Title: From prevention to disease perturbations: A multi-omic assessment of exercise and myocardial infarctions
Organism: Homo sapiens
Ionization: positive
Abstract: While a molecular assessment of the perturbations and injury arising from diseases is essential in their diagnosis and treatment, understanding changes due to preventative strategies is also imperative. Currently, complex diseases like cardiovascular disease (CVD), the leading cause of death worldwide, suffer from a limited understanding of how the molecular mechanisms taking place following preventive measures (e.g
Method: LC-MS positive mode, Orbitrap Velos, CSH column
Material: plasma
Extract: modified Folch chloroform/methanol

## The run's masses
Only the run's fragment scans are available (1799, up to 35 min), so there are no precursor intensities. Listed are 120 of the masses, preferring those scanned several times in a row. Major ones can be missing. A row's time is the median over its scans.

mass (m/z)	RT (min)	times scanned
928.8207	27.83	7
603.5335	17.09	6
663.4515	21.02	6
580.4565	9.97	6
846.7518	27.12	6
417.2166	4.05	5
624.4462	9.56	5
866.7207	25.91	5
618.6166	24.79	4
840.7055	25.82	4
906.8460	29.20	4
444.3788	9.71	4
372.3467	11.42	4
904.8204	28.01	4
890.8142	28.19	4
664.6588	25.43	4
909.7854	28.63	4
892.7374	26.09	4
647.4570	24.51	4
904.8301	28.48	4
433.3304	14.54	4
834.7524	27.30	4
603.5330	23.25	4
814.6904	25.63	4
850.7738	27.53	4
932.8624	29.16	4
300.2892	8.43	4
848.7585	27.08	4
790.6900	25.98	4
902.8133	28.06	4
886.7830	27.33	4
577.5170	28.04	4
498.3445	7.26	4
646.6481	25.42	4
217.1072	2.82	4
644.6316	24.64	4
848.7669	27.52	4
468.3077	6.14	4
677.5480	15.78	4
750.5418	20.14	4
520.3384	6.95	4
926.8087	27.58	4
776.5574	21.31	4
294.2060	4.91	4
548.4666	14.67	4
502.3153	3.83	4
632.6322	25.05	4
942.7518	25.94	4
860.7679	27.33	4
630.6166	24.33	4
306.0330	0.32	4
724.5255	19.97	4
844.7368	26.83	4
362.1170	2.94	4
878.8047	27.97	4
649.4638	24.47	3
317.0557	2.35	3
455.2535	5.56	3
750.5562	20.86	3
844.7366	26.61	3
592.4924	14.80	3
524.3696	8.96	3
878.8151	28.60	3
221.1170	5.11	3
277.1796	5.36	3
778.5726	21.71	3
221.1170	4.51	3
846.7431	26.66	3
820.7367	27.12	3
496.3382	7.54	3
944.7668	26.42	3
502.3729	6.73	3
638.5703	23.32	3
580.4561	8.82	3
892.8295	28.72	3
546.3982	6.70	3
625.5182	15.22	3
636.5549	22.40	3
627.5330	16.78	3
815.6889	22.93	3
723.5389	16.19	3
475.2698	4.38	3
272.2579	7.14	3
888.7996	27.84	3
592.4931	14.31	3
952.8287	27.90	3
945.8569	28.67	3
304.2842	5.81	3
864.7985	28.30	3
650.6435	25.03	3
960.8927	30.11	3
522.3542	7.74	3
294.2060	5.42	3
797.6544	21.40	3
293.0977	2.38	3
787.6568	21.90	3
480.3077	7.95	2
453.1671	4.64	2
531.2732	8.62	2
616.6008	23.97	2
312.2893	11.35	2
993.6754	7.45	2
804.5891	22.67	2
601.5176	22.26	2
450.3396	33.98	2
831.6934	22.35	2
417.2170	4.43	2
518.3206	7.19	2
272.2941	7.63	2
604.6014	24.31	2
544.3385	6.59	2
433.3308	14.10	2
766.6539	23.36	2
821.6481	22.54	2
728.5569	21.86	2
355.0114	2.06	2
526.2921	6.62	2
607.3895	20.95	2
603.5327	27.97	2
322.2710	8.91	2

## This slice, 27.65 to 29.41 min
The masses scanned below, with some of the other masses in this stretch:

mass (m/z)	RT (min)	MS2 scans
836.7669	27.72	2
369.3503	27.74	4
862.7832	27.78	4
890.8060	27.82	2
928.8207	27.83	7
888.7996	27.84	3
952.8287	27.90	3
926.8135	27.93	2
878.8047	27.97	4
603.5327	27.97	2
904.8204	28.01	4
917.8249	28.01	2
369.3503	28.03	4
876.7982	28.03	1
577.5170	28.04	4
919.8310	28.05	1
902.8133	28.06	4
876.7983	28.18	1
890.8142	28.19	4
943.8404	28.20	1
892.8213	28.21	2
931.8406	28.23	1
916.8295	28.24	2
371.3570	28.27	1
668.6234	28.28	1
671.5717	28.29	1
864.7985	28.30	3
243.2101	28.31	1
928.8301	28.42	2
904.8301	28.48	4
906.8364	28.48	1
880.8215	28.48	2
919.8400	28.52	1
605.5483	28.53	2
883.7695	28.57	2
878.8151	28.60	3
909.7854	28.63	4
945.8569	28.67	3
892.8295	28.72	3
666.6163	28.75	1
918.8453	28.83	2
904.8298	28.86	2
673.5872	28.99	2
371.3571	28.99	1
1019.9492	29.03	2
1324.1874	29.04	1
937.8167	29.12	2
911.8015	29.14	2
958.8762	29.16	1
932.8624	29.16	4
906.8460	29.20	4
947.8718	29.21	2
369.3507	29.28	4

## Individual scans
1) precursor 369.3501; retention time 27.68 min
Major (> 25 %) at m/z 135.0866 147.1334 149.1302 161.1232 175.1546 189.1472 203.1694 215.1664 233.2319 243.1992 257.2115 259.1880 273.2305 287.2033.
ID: Composition C27H45+; not identified further. This scan alone may not settle the call. Some main peaks are unassigned, so the spectrum may be mixed.

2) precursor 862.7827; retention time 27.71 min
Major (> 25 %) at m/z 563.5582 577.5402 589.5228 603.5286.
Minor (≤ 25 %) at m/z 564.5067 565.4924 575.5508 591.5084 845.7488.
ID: Composition C54H104NO6+; not identified further.

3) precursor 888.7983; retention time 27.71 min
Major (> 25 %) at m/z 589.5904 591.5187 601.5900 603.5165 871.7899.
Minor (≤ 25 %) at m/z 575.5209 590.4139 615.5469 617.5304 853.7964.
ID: Tentative composition C56H106NO6+.
Peak formulas, by exact mass:
601.5900: C41H77O2+
589.5904: C40H77O2+

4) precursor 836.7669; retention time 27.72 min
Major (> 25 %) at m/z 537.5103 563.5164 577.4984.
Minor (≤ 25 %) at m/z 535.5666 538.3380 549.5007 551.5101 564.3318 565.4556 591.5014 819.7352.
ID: Tentative composition C52H102NO6+.

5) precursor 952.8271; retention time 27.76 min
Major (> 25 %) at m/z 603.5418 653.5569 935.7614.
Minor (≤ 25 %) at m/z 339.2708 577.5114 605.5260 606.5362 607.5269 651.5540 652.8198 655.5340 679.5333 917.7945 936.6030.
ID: Composition C61H110NO6+; not identified further. This scan alone may not settle the call. Some main peaks are unassigned, so the spectrum may be mixed.

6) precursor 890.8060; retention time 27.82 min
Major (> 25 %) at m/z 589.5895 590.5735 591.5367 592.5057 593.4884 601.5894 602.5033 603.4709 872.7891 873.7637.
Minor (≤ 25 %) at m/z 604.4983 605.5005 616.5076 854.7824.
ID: Tentative composition C56H106NO6+. What was isolated is the M+2 isotope of that ion.

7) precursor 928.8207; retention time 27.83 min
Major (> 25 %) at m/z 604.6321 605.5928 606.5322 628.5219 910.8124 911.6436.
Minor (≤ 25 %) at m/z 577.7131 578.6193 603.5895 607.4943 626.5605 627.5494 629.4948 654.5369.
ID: Tentative composition C59H108NO6+. What was isolated is the M+2 isotope of that ion.

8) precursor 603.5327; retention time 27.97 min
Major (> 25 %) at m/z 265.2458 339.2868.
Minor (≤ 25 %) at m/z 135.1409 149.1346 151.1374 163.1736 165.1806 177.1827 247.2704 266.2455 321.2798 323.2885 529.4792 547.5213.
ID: Tentative composition C39H71O4+. Some main peaks are unassigned, so the spectrum may be mixed.

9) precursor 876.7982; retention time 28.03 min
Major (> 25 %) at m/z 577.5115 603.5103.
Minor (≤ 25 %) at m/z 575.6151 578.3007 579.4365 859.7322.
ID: Tentative composition C55H106NO6+.

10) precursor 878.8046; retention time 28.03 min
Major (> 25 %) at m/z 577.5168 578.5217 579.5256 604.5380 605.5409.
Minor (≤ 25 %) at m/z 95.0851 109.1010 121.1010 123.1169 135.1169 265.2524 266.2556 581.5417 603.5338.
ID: Tentative composition C55H106NO6+. What was isolated is the M+2 isotope of that ion.

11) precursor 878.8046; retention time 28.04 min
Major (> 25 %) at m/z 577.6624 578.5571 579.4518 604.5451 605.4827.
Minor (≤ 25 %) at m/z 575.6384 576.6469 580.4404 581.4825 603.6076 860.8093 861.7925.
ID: Tentative composition C55H106NO6+. What was isolated is the M+2 isotope of that ion.

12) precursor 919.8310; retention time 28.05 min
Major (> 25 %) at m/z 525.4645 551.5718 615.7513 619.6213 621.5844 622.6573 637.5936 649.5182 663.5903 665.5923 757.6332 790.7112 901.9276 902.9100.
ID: Tentative composition C57H109N2O6+. What was isolated is the M+2 isotope of that ion.

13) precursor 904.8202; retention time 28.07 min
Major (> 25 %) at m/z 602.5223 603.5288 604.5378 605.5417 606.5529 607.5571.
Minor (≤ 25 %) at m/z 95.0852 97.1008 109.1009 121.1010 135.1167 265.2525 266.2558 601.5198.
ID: Tentative composition C57H108NO6+. What was isolated is the M+2 isotope of that ion.

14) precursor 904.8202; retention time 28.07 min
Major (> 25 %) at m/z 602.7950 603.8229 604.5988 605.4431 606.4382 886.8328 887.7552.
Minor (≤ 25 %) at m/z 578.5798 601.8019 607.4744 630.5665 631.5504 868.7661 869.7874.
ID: Tentative composition C57H108NO6+. What was isolated is the M+2 isotope of that ion.

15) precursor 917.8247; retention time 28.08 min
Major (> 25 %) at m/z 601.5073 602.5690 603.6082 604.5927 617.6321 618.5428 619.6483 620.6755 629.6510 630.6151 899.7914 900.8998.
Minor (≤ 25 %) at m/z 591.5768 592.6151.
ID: Tentative composition C57H109N2O6+. This scan alone may not settle the call.
Peak formulas, by exact mass:
899.7914: C57H105NO6+•
619.6483: C41H83N2O+
618.5428: C39H72NO4+
617.6321: C41H81N2O+
603.6082: C41H79O2+
601.5073: C38H67NO4+•

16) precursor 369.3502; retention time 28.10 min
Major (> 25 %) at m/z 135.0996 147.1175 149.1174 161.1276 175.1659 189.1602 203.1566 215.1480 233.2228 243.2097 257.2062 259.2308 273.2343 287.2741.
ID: Tentative composition C27H45+. This scan alone may not settle the call. Some main peaks are unassigned, so the spectrum may be mixed.

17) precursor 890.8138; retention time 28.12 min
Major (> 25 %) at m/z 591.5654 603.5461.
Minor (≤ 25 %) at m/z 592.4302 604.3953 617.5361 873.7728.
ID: Composition C56H108NO6+; not identified further. This scan alone may not settle the call.

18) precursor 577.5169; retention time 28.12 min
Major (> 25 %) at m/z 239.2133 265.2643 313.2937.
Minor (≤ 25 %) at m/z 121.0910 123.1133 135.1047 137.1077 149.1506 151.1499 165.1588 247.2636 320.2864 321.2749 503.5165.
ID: Composition C37H69O4+; not identified further. This scan alone may not settle the call. Some main peaks are unassigned, so the spectrum may be mixed.

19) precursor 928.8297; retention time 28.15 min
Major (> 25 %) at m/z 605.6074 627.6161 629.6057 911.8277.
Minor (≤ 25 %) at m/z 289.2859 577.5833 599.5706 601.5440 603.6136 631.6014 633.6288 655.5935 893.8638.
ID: Tentative composition C59H110NO6+.
Peak formulas, by exact mass:
911.8277: C59H109NO5+•
631.6014: C42H79O3+
629.6057: C39H81O5+

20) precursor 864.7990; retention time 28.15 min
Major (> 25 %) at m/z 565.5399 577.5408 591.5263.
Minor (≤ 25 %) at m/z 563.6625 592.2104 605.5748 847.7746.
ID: Tentative composition C54H106NO6+.

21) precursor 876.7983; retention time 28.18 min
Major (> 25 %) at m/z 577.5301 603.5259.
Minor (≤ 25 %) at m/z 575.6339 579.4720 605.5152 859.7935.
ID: Tentative composition C55H106NO6+.

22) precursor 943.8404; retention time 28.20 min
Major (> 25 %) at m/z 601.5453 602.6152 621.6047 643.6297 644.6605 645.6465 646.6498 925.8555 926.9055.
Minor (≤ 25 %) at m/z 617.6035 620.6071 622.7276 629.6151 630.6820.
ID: Tentative composition C59H111N2O6+. This ion alone may not settle the call.

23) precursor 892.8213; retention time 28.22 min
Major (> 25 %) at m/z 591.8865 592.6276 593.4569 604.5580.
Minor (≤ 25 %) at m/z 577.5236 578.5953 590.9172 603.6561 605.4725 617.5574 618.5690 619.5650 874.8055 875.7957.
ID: Tentative composition C56H108NO6+. What was isolated is the M+2 isotope of that ion.

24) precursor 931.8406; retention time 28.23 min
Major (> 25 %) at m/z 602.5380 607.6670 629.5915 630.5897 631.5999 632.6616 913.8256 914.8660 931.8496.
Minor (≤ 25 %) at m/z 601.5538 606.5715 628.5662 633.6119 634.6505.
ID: Tentative composition C58H111N2O6+. This ion alone may not settle the call.

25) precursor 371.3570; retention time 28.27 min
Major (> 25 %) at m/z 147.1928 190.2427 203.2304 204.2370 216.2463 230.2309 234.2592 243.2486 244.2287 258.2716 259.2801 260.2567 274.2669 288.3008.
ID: Tentative composition C27H45+. What was isolated is the M+2 isotope of that ion.

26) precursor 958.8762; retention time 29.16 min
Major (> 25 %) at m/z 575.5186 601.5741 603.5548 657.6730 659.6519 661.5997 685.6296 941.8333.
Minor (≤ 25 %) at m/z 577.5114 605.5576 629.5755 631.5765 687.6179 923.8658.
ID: Composition C61H116NO6+; not identified further.

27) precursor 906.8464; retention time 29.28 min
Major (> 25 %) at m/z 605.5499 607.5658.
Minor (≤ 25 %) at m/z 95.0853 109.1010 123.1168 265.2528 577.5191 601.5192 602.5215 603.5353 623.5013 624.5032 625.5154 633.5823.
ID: triacylglycerol; TG 54:1; C57H108O6; [M+NH4]+.
Peak formulas, by exact mass:
633.5823: C41H77O4+
607.5658: C39H75O4+
605.5499: C39H73O4+
577.5191: C37H69O4+
265.2528: C18H33O+
123.1168: C9H15+
109.1010: C8H13+
95.0853: C7H11+

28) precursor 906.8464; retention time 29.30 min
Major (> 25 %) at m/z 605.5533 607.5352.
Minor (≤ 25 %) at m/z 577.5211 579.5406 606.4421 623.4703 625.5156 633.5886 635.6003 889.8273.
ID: Lipid: TG 54:1 (C57H108O6, [M+NH4]+).

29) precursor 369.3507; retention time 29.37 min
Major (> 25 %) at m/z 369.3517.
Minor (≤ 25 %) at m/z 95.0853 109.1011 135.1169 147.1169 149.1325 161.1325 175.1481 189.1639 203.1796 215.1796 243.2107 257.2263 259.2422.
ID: Composition C27H45+; not identified further. Likely class: Steroids and steroid derivatives.
Peak formulas, by exact mass:
369.3517: C27H45+ precursor
259.2422: C19H31+ (C8H14 lost)
257.2263: C19H29+ (C8H16 lost)
243.2107: C18H27+ (C9H18 lost)
215.1796: C16H23+ (C11H22 lost)
203.1796: C15H23+ (C12H22 lost)
189.1639: C14H21+ (C13H24 lost)
175.1481: C13H19+ (C14H26 lost)
161.1325: C12H17+
149.1325: C11H17+
147.1169: C11H15+
135.1169: C10H15+
109.1011: C8H13+
95.0853: C7H11+

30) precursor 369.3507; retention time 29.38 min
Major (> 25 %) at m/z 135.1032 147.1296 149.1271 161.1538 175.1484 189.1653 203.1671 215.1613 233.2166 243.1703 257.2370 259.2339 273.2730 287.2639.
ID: Tentative composition C27H45+. This scan alone may not settle the call. Some main peaks are unassigned, so the spectrum may be mixed.

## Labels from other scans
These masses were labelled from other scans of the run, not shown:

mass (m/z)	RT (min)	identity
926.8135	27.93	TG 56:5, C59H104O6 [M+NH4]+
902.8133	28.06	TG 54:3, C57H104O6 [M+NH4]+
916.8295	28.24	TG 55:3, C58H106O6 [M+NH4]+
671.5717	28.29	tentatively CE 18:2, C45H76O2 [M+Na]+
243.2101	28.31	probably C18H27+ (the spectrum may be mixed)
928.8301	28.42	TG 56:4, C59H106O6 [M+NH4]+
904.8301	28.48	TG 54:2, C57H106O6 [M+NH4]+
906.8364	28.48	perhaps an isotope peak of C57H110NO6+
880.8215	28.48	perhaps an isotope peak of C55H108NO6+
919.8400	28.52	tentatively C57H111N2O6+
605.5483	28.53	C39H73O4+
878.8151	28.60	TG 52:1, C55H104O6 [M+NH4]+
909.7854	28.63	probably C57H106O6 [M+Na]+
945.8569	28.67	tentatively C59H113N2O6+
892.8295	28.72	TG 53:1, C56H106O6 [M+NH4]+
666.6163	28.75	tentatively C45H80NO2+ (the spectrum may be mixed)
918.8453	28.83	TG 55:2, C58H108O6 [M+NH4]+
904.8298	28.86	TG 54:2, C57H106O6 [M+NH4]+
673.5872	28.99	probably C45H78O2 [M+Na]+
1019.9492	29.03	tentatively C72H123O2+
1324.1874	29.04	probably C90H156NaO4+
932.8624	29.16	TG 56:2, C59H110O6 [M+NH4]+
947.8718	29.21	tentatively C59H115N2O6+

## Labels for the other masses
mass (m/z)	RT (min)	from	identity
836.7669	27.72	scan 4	tentatively C52H102NO6+
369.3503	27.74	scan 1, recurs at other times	probably C27H45+ (the spectrum may be mixed) (perhaps background, or a peak's tail)
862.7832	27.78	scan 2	probably C54H104NO6+
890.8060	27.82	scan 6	perhaps an isotope peak of C56H106NO6+
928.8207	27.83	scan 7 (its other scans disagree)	perhaps an isotope peak of C59H108NO6+
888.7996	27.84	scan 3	tentatively C56H106NO6+
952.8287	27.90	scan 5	probably C61H110NO6+ (the spectrum may be mixed)
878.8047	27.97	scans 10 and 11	perhaps an isotope peak of C55H106NO6+
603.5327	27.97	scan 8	tentatively C39H71O4+ (the spectrum may be mixed)
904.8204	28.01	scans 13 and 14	perhaps an isotope peak of C57H108NO6+
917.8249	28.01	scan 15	tentatively C57H109N2O6+
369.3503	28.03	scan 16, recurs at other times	tentatively C27H45+ (the spectrum may be mixed) (perhaps background, or a peak's tail)
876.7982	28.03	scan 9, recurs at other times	tentatively C55H106NO6+ (perhaps background, or a peak's tail)
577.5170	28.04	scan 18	probably C37H69O4+ (the spectrum may be mixed)
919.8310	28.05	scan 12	perhaps an isotope peak of C57H109N2O6+
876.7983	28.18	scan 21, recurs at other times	tentatively C55H106NO6+ (perhaps background, or a peak's tail)
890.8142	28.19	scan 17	probably C56H108NO6+
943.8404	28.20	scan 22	tentatively C59H111N2O6+
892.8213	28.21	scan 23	perhaps an isotope peak of C56H108NO6+
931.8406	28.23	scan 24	tentatively C58H111N2O6+
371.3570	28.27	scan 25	perhaps an isotope peak of C27H45+
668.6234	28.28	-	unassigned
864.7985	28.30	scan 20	tentatively C54H106NO6+
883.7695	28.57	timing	probably [M+Na]+ of the molecule that gives 878.8151 (TG 52:1)
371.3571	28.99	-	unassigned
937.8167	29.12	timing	probably [M+Na]+ of the molecule that gives 932.8624 (TG 56:2)
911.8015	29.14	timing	probably [M+Na]+ of the molecule that gives 906.8460 (TG 54:1)
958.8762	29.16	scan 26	probably C61H116NO6+
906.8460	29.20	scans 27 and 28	TG 54:1, C57H108O6 [M+NH4]+
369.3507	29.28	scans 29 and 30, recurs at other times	C27H45+ (perhaps background, or a peak's tail)

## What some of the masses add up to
- At 28.60 min, 2 masses probably come from one molecule, TG 52:1 (C55H104O6): 878.8151 [M+NH4]+ and 883.7695 [M+Na]+.
- At 29.16 min, 2 masses probably come from one molecule, TG 56:2 (C59H110O6): 932.8624 [M+NH4]+ and 937.8167 [M+Na]+.
- At 29.20 min, 2 masses probably come from one molecule, TG 54:1 (C57H108O6): 906.8460 [M+NH4]+ and 911.8015 [M+Na]+.